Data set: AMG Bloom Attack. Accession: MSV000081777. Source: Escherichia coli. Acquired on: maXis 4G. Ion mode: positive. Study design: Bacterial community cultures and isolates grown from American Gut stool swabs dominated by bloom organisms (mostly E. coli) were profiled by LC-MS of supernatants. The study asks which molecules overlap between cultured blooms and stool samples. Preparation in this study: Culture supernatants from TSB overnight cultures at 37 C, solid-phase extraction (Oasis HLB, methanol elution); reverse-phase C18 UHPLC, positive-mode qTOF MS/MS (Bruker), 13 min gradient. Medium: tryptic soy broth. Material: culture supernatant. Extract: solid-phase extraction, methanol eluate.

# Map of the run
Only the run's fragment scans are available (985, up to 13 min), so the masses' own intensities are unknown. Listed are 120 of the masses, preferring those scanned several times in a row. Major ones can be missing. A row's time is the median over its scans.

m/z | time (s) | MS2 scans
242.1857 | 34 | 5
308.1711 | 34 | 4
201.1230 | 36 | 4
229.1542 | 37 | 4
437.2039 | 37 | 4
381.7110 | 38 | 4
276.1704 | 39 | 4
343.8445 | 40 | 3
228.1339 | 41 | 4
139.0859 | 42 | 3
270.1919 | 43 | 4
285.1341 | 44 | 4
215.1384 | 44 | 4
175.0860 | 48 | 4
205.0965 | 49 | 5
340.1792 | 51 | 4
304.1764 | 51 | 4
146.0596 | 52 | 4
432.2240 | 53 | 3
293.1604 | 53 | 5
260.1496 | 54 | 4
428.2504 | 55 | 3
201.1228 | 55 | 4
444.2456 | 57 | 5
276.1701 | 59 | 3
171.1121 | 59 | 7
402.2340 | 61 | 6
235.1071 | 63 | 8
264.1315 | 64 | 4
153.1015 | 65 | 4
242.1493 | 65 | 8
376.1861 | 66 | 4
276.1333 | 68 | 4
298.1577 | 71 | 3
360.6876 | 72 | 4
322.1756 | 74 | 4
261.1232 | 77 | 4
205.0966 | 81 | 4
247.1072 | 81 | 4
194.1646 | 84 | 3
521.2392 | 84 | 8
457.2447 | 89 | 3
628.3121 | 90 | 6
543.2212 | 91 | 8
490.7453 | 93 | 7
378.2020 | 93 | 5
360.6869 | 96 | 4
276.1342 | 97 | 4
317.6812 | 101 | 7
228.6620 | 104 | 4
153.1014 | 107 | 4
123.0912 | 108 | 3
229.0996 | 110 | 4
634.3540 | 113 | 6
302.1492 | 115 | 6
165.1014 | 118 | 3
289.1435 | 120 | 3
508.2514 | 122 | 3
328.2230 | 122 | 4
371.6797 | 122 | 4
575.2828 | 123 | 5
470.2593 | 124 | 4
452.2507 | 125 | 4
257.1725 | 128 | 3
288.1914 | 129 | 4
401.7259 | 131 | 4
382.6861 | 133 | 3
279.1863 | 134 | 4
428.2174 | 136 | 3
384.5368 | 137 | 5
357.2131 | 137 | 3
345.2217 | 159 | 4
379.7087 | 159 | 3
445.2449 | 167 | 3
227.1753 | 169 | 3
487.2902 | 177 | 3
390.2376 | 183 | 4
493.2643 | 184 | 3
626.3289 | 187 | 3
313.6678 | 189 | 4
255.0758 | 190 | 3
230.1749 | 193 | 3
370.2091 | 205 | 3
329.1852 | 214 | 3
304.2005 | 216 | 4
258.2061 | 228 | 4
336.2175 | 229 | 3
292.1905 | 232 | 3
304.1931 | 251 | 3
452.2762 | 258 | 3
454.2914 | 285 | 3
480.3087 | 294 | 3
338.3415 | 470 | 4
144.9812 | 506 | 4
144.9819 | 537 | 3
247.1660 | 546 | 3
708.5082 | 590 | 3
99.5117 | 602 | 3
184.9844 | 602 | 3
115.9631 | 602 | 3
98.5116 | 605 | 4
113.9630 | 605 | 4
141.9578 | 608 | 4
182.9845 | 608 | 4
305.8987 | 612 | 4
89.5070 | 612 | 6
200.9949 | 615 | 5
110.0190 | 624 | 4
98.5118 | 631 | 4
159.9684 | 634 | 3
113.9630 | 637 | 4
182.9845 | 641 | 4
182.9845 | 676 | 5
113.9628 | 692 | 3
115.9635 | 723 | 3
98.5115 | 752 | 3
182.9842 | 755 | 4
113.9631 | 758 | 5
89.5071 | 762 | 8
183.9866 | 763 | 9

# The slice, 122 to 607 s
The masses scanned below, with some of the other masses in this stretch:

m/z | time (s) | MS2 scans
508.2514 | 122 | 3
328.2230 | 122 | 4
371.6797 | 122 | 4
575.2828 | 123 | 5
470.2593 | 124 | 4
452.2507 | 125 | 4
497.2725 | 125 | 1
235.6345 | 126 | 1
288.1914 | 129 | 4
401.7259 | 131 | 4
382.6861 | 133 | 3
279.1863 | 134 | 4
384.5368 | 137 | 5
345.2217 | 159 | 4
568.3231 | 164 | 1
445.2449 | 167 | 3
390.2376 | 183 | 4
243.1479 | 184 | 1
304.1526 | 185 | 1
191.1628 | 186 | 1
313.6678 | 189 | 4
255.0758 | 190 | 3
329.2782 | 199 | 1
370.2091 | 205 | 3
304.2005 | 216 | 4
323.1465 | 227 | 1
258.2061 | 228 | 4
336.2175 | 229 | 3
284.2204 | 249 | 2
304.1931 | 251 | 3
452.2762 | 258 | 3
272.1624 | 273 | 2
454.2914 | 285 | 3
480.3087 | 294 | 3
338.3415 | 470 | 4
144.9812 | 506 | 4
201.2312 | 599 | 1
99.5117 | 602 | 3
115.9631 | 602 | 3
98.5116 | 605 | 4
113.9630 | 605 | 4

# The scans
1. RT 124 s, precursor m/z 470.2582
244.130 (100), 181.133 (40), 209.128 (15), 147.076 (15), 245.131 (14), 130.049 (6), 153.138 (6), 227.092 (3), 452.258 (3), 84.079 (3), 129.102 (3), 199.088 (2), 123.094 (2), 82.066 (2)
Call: Ion formula probably C21H36N5O7+. This ion alone may not settle the call. Estimated probability 0.61.
Peak formulas, by exact mass: 130.049 C5H8NO3+; 147.076 C5H11N2O3+; 153.138 C9H17N2+; 181.133 C10H17N2O+; 209.128 C11H17N2O2+; 244.130 C10H18N3O4+

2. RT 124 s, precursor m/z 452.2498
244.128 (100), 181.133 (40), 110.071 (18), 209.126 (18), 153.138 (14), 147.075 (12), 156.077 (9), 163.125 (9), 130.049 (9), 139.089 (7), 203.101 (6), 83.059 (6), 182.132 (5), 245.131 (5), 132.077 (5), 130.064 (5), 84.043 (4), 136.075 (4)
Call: Ion formula probably C21H34N5O6+. Estimated probability 0.69.
Peak formulas, by exact mass: 83.059 C4H7N2+; 84.043 C4H6NO+; 110.071 C5H8N3+; 130.049 C5H8NO3+; 130.064 C9H8N+; 132.077 C4H10N3O2+; 147.075 C5H11N2O3+; 153.138 C9H17N2+; 156.077 C6H10N3O2+; 181.133 C10H17N2O+; 244.128 C10H18N3O4+

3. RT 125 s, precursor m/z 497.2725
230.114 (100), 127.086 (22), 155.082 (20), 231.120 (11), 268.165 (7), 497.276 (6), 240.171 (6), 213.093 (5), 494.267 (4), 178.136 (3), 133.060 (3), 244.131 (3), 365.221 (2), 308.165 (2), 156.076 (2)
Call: Tentatively CCC(C)C(NC(=O)C1CCCN1C(=O)CN)C(=O)N1CCCC1C(=O)NC(CC(N)=O)C(=O)O or a related isomer (C22H36N6O7, [M+H]+). Estimated probability 0.52. Class: Polypeptides.
Peak formulas, by exact mass: 127.086 C6H11N2O+; 155.082 C7H11N2O2+; 230.114 C9H16N3O4+; 268.165 C13H22N3O3+

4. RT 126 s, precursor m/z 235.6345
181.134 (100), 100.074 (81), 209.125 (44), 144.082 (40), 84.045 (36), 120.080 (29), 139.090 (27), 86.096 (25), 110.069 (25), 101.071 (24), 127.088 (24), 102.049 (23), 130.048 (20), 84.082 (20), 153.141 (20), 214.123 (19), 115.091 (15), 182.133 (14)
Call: No annotation.

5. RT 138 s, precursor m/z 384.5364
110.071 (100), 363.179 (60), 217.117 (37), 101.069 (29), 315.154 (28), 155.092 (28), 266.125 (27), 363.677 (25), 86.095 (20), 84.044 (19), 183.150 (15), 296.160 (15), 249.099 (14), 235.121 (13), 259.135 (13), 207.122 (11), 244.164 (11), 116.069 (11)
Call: Fragments with one fitting formula: 116.069 C5H10NO2+, 101.069 C4H9N2O+, 86.095 C5H12N+. Often a marker: 86.095 (leucine or isoleucine immonium); isomers are possible.

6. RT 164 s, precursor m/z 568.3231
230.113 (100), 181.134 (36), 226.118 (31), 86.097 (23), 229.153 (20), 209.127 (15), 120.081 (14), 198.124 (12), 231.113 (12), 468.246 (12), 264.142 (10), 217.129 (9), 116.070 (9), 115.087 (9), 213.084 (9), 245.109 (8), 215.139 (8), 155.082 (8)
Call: Fragments with one fitting formula: 120.081 C8H10N+, 116.070 C5H10NO2+, 115.087 C5H11N2O+, 86.097 C5H12N+. Often a marker: 86.097 (leucine or isoleucine immonium); isomers are possible.

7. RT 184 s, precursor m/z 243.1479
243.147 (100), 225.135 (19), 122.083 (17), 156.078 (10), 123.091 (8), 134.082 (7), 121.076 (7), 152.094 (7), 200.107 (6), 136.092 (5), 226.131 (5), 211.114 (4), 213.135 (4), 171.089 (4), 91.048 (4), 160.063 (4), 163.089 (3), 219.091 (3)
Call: Ion formula probably C15H19N2O+. This scan alone may not settle the call.

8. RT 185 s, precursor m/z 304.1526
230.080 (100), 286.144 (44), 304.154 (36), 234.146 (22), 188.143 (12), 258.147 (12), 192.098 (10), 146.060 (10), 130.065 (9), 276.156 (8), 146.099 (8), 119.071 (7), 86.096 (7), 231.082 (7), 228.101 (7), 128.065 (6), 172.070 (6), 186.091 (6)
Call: C17H22NO4+; most likely C17H21NO4 as [M+H]+. No structure assigned. Estimated probability 0.83.
Peak formulas, by exact mass: 86.096 C5H12N+; 119.071 C5H11O3+; 130.065 C9H8N+; 146.060 C9H8NO+; 186.091 C12H12NO+; 188.143 C13H18N+; 228.101 C14H14NO2+; 230.080 C13H12NO3+; 258.147 C16H20NO2+; 276.156 C16H22NO3+; 286.144 C17H20NO3+; 304.154 precursor

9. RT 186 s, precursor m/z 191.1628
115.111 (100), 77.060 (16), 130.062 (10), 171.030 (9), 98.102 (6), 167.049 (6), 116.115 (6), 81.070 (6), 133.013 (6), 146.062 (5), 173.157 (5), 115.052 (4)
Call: C10H23O3+; most likely C10H22O3 as [M+H]+. No structure assigned. This scan alone may not settle the call. Estimated probability 0.91.
Peak formulas, by exact mass: 77.060 C3H9O2+; 81.070 C6H9+; 115.111 C7H15O+

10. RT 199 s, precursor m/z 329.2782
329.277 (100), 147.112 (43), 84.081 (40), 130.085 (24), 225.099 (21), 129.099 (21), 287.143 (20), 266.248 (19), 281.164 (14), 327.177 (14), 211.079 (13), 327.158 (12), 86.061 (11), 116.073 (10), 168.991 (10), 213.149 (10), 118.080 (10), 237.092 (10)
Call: The ion is C18H37N2O3+. This scan alone may not settle the call.

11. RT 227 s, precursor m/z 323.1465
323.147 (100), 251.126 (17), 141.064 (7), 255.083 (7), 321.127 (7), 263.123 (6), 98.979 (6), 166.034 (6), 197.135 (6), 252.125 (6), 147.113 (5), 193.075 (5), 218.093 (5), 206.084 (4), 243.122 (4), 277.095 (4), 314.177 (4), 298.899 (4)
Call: Ion formula probably C15H24NaO6+. This ion alone may not settle the call.

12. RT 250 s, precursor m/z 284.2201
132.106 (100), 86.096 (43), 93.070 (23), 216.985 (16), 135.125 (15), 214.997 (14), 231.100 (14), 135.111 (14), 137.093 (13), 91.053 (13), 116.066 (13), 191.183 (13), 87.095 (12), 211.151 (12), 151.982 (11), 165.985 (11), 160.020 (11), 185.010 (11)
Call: Ion formula probably C16H30NO3+. Much of the strong signal is not assigned to this ion.

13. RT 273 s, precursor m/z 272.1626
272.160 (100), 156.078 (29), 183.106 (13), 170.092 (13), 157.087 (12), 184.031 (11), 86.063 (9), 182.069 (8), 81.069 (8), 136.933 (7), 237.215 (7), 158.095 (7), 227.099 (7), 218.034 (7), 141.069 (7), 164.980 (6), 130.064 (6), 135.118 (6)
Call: Ion formula probably C17H22NO2+. This scan alone may not settle the call.

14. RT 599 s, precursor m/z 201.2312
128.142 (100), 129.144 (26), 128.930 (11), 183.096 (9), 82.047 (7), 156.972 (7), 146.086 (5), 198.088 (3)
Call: C12H29N2+; most likely C12H28N2 as [M+H]+. No structure assigned. Estimated probability 0.90. Class: Organonitrogen compounds. This scan alone may not settle the call.
Peak formulas, by exact mass: 128.142 C8H18N+
Candidates for C12H28N2 [M+H]+, with the chance of each: N,N,N',N'-tetraethylbutane-1,4-diamine, CCN(CC)CCCCN(CC)CC 0.12; other 0.88

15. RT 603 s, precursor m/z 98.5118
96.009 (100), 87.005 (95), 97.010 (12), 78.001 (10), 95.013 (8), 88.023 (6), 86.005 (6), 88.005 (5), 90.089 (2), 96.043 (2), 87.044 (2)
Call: Unknown.

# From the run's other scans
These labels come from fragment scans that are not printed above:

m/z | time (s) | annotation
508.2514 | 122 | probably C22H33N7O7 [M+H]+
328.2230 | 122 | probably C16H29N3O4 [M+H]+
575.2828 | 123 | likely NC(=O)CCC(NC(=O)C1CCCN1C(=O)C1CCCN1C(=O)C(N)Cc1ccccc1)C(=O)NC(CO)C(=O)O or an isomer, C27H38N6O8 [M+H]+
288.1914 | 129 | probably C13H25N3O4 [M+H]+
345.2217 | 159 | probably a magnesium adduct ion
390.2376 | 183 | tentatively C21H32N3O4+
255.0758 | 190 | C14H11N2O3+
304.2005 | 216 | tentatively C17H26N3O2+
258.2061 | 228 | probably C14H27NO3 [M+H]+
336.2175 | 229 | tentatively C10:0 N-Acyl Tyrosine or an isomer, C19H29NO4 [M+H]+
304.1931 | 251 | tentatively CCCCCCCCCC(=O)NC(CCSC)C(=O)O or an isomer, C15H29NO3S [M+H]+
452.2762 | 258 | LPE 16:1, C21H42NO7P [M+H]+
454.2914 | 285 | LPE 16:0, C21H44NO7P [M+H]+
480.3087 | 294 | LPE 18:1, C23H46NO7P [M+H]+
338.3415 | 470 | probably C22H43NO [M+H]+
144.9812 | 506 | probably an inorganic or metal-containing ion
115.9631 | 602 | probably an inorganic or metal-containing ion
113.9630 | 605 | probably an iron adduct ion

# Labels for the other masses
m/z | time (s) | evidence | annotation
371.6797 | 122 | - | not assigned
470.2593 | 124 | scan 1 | tentatively C21H36N5O7+
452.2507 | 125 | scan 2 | tentatively C21H34N5O6+
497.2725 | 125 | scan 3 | tentatively CCC(C)C(NC(=O)C1CCCN1C(=O)CN)C(=O)N1CCCC1C(=O)NC(CC(N)=O)C(=O)O or an isomer, C22H36N6O7 [M+H]+
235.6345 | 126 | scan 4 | not assigned
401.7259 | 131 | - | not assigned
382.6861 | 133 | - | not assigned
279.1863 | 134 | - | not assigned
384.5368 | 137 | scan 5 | not assigned
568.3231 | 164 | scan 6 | not assigned
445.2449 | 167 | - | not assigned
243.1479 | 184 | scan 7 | tentatively C15H19N2O+
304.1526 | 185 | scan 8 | probably C17H21NO4 [M+H]+
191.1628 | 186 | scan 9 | probably C10H22O3 [M+H]+
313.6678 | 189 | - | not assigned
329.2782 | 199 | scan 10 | probably C18H37N2O3+
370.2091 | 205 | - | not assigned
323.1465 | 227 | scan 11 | tentatively C15H24NaO6+
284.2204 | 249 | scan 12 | tentatively C16H30NO3+ (the spectrum may be mixed)
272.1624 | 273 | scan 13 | tentatively C17H22NO2+
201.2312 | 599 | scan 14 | probably C12H28N2 [M+H]+
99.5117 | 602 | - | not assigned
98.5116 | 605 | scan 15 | not assigned